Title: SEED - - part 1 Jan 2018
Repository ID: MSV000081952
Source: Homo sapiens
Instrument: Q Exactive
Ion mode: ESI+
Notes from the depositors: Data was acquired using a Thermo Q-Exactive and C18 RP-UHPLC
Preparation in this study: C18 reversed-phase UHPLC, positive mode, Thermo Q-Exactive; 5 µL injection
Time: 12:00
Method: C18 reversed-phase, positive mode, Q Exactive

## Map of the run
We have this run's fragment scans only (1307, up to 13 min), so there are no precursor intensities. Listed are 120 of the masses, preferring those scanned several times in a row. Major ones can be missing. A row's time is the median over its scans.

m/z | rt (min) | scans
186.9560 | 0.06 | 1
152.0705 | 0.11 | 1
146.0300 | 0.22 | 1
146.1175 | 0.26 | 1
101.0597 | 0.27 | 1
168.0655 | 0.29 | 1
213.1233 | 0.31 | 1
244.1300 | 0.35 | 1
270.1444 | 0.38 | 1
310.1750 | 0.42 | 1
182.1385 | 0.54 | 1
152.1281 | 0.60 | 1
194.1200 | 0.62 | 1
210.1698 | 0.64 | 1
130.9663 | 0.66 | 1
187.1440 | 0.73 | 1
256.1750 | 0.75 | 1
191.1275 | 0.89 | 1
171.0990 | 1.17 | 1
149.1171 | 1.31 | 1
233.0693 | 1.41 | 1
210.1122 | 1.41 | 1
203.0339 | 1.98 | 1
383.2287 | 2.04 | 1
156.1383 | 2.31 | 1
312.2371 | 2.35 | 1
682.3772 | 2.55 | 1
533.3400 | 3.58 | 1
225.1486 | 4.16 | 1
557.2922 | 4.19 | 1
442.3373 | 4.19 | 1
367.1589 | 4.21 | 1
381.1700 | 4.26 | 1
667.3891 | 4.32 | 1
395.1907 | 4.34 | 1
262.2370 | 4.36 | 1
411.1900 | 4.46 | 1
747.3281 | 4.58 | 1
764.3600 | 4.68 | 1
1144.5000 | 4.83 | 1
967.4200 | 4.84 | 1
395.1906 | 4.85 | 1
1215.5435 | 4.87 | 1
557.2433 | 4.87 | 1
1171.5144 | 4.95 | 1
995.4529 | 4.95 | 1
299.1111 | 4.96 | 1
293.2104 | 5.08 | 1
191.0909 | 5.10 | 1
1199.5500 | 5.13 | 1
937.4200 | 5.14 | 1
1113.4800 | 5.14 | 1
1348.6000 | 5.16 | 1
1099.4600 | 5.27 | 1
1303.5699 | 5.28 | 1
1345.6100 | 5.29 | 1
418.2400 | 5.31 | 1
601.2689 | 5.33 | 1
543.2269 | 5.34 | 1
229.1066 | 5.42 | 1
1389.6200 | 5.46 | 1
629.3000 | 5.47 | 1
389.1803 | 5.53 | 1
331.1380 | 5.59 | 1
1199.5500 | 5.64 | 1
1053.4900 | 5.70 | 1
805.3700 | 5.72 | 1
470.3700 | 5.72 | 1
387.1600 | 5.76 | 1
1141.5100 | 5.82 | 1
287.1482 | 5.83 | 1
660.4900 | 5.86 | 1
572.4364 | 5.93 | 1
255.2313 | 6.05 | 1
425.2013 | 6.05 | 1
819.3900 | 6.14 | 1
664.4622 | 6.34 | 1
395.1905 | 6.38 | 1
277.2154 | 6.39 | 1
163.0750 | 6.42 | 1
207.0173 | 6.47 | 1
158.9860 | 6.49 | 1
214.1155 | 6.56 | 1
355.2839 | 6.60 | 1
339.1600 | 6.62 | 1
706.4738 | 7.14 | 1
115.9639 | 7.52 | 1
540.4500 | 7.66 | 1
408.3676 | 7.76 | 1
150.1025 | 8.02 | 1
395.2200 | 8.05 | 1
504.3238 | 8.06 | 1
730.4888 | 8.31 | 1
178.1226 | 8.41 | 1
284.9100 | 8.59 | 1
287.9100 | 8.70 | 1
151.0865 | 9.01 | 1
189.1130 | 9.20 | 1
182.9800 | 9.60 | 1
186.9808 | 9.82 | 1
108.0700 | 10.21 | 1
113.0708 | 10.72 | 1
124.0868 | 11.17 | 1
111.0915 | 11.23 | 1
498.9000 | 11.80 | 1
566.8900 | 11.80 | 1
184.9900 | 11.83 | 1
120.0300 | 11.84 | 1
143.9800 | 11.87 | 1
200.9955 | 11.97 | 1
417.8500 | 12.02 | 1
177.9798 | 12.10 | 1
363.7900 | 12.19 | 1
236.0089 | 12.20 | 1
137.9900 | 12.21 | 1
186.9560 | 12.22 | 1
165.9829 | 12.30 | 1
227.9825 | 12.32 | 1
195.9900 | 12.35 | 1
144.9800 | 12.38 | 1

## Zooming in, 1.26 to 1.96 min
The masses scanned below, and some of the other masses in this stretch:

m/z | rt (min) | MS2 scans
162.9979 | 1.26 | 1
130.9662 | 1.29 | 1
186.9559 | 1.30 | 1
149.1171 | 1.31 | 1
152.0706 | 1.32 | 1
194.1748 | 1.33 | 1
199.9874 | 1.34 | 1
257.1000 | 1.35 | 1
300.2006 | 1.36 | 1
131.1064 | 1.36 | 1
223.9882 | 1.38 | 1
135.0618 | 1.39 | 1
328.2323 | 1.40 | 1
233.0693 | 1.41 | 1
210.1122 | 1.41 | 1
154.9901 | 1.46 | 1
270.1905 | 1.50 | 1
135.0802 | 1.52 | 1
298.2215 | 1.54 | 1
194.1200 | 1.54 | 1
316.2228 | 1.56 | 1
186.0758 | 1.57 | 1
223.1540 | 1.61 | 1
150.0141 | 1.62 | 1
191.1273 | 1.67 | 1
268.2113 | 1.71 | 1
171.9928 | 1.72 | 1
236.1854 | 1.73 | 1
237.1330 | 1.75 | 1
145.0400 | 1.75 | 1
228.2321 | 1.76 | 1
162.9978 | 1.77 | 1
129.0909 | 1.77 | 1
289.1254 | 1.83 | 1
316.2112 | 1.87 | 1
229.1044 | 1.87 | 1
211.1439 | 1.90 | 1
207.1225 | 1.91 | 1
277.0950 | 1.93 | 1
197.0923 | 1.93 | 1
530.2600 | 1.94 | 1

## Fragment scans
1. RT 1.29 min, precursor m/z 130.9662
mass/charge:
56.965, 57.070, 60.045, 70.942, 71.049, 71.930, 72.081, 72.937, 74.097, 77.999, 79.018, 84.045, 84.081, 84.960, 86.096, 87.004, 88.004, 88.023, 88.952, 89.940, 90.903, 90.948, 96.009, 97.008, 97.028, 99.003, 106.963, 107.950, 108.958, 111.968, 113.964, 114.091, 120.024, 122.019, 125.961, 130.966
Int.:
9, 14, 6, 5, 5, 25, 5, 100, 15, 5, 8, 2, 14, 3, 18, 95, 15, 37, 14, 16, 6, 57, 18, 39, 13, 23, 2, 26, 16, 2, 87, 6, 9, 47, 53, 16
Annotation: Probably not a sample metabolite as such: iron adduct ion, FeC2H5NO2+.

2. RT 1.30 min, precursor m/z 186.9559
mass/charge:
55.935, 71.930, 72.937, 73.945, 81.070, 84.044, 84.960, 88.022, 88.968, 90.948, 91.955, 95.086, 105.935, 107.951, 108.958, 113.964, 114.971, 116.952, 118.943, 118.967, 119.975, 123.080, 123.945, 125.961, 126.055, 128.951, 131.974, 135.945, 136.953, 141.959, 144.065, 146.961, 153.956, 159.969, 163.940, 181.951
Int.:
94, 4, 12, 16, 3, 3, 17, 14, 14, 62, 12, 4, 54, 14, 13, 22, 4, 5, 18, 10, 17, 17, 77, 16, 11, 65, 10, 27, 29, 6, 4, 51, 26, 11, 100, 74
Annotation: Reads as inorganic or metal-containing ion.

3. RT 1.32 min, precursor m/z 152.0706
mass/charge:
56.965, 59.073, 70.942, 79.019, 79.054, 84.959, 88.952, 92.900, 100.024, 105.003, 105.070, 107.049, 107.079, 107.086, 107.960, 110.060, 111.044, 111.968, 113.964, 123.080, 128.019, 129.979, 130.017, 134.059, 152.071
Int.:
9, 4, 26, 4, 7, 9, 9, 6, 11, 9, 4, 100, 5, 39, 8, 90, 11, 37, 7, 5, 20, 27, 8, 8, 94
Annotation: Likely formula C8H9NO2 ([M+H]+, ion C8H10NO2+).
Possible structures for C8H9NO2 [M+H]+ (probability):
  0.28 Acetaminophen, CC(=O)Nc1ccc(O)cc1
  0.04 3-Acetamidophenol, CC(=O)Nc1cccc(O)c1
  0.68 none of these
Peak assignments:
  79.019 = C5H3O+
  79.054 = C6H7+
  107.049 = C7H7O+
  110.060 = C6H8NO+
  111.044 = C6H7O2+
  134.059 = C8H8NO+
  152.071 = C8H10NO2+ (precursor)

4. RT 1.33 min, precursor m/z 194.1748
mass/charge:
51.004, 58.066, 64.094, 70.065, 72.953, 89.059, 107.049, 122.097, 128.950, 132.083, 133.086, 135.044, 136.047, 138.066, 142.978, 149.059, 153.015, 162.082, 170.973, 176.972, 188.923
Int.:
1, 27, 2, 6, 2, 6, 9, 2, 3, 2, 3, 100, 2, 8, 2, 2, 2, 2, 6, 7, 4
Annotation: No annotation.

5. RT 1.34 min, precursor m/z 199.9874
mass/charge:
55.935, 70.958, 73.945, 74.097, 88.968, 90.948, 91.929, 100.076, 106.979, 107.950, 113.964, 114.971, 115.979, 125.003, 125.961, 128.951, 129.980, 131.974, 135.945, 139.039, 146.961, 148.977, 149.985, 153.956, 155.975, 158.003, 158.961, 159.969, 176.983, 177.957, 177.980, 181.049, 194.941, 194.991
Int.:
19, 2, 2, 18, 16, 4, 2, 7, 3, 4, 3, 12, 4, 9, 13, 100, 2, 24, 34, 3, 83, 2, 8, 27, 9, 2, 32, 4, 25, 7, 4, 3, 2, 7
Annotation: Reads as inorganic or metal-containing ion.

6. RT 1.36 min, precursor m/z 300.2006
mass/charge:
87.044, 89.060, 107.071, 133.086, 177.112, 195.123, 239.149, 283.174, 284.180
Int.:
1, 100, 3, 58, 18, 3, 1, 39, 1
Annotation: Tentatively Hexaethylene glycol, OCCOCCOCCOCCOCCOCCO (C12H26O7, [M+NH4]+). Class: Organooxygen compounds.
Possible structures for C12H26O7 [M+NH4]+ (probability):
  0.53 Hexaethylene glycol, OCCOCCOCCOCCOCCOCCO
  0.47 none of these
Peak assignments:
  89.060 = C4H9O2+
  133.086 = C6H13O3+
  283.174 = C12H27O7+

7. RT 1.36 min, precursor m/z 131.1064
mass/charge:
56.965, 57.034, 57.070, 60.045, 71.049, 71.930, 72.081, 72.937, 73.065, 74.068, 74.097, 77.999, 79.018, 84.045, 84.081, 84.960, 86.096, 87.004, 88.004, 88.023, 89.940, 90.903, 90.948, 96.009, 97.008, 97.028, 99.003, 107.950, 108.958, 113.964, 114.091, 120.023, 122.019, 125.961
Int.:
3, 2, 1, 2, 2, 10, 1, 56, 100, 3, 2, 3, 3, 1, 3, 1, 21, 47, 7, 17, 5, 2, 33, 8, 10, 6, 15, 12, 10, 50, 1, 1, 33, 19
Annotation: Small ions: 86.096 C5H12N+, 73.065 C4H9O+. Often a marker: 86.096 (leucine or isoleucine immonium); isomers are possible.

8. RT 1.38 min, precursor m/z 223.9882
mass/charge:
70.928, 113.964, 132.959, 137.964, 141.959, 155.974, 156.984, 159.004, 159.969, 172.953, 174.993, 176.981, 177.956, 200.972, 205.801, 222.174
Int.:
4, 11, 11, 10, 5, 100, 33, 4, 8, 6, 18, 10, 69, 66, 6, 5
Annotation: Reads as inorganic or metal-containing ion.

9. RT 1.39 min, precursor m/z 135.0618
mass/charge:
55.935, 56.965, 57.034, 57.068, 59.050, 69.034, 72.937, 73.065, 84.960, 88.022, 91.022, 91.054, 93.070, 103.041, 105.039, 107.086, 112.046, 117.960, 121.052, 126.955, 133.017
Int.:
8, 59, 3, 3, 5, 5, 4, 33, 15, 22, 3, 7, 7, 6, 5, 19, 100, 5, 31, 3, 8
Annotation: No annotation.

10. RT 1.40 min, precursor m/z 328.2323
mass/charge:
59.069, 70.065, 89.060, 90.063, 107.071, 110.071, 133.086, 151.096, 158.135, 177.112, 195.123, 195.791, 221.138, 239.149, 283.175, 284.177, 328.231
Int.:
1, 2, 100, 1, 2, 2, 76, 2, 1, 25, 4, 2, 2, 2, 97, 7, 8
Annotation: Tentatively CCOCCOCCOCCOCCOCCOCCO (C14H30O7, [M+NH4]+).
Possible structures for C14H30O7 [M+NH4]+ (probability):
  0.63 CCOCCOCCOCCOCCOCCOCCO
  0.37 none of these
Peak assignments:
  89.060 = C4H9O2+
  133.086 = C6H13O3+
  177.112 = C8H17O4+
  283.175 = C12H27O7+
  328.231 = C14H34NO7+ (precursor)

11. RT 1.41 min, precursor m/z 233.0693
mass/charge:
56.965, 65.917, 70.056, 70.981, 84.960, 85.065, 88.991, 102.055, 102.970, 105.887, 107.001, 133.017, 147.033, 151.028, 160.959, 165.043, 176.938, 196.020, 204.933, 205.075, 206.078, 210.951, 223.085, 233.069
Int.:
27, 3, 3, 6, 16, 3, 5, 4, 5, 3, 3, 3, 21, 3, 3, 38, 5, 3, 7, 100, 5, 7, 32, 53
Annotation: Probably not a sample metabolite as such: calcium adduct ion, CaC8H17O5+.

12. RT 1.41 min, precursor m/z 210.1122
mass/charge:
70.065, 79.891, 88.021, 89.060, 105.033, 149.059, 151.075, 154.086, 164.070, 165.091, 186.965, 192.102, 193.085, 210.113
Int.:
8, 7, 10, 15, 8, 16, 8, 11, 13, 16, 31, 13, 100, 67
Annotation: Likely formula C11H12O3 ([M+NH4]+, ion C11H16NO3+).
Peak assignments:
  105.033 = C7H5O+
  149.059 = C9H9O2+
  151.075 = C9H11O2+
  154.086 = C8H12NO2+
  164.070 = C9H10NO2+
  165.091 = C10H13O2+
  192.102 = C11H14NO2+
  193.085 = C11H13O3+
  210.113 = C11H16NO3+ (precursor)

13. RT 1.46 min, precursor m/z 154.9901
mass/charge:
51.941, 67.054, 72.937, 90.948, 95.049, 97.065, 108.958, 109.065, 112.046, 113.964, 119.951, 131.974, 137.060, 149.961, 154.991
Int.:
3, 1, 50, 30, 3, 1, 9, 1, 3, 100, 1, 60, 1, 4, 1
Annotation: Reads as inorganic or metal-containing ion.

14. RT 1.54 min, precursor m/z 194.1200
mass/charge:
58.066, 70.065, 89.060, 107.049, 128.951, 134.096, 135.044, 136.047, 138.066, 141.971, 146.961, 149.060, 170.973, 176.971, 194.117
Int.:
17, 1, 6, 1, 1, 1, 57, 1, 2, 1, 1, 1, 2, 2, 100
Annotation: Likely formula C11H15NO2 ([M+H]+, ion C11H16NO2+).
Possible structures for C11H15NO2 [M+H]+ (probability):
  0.20 Butyl 4-aminobenzoate, CCCCOC(=O)c1ccc(N)cc1
  0.04 pentyl pyridine-4-carboxylate, CCCCCOC(=O)c1ccncc1
  0.76 none of these
Peak assignments:
  58.066 = C3H8N+
  135.044 = C8H7O2+
  194.117 = C11H16NO2+ (precursor)

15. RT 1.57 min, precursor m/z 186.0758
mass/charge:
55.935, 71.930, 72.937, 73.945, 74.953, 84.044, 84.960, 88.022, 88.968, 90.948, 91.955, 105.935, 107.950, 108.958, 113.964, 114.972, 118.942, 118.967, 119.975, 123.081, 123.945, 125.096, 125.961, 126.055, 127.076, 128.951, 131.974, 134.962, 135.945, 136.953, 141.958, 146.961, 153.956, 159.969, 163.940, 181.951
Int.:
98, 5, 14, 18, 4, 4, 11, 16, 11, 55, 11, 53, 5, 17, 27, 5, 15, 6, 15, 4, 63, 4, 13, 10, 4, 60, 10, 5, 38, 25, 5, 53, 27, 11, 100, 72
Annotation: Reads as inorganic or metal-containing ion.

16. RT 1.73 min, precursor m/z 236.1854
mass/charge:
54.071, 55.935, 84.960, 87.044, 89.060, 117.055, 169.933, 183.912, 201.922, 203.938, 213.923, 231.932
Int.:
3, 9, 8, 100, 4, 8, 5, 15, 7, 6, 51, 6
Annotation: Likely formula C11H22O4 ([M+NH4]+, ion C11H26NO4+). Class: Carboxylic acids and derivatives.
Possible structures for C11H22O4 [M+NH4]+ (probability):
  0.16 2-(2-pentoxyethoxy)ethyl acetate, CCCCCOCCOCCOC(C)=O
  0.09 2-[2-(2-methylbutoxy)ethoxy]ethyl acetate, CCC(C)COCCOCCOC(C)=O
  0.03 2-[2-(3-methylbutoxy)ethoxy]ethyl acetate, CC(=O)OCCOCCOCCC(C)C
  0.72 none of these
Peak assignments:
  87.044 = C4H7O2+
  89.060 = C4H9O2+
  117.055 = C5H9O3+

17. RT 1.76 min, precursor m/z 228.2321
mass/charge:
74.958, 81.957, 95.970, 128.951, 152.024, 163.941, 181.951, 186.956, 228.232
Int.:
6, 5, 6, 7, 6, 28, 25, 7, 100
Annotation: Reads as inorganic or metal-containing ion.

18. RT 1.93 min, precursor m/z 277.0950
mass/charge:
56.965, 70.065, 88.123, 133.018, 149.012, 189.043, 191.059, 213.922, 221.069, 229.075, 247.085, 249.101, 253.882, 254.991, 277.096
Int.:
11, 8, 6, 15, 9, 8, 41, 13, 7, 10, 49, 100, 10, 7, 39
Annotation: Probably not a sample metabolite as such: calcium adduct ion, CaC10H21O6+.

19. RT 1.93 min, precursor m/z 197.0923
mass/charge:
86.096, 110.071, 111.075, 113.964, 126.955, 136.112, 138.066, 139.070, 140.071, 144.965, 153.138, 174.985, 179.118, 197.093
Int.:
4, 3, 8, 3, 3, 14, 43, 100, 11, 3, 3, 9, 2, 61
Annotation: Small ions: 138.066 C6H8N3O+.

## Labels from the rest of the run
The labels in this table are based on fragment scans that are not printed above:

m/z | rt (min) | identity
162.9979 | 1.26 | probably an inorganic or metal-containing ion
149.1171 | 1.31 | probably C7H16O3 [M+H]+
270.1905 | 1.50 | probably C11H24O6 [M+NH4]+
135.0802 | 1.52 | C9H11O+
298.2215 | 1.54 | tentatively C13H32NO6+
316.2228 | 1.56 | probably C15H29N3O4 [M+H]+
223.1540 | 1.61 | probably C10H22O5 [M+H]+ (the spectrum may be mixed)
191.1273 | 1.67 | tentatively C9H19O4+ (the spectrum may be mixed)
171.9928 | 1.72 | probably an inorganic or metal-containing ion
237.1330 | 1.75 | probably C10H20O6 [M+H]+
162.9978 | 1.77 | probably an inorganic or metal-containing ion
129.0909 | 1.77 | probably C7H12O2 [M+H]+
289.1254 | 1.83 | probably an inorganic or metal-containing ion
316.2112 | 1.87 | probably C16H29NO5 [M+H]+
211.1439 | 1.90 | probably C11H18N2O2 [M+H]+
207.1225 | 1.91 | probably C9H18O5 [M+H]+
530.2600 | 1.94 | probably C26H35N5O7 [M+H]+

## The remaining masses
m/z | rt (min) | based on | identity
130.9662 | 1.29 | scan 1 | probably an iron adduct ion
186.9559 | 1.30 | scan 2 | probably an inorganic or metal-containing ion
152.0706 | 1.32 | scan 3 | probably C8H9NO2 [M+H]+
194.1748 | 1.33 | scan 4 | unknown
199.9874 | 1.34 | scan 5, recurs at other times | probably an inorganic or metal-containing ion (perhaps background, or a peak's tail)
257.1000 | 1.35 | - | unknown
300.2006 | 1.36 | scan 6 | tentatively Hexaethylene glycol, C12H26O7 [M+NH4]+, usually a lab contaminant
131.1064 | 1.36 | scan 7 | unknown
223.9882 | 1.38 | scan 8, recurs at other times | probably an inorganic or metal-containing ion (perhaps background, or a peak's tail)
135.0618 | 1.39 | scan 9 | unknown
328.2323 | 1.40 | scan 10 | tentatively CCOCCOCCOCCOCCOCCOCCO, C14H30O7 [M+NH4]+, usually a lab contaminant
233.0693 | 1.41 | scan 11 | probably a calcium adduct ion
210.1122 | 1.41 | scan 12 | probably C11H12O3 [M+NH4]+
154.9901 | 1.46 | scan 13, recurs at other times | probably an inorganic or metal-containing ion (perhaps background, or a peak's tail)
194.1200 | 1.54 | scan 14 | probably C11H15NO2 [M+H]+
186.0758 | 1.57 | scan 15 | probably an inorganic or metal-containing ion
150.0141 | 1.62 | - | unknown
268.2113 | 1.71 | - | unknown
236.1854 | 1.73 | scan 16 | probably C11H22O4 [M+NH4]+
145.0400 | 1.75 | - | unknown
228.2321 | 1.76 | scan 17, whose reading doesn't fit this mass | unknown
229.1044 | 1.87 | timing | probably [M+Na]+ of the molecule that gives 207.1225 (C9H18O5)
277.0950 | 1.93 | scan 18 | probably a calcium adduct ion
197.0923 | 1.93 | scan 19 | unknown

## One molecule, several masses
- At 1.91 min, 2 masses probably come from one molecule, C9H18O5: 207.1225 [M+H]+ and 229.1044 [M+Na]+.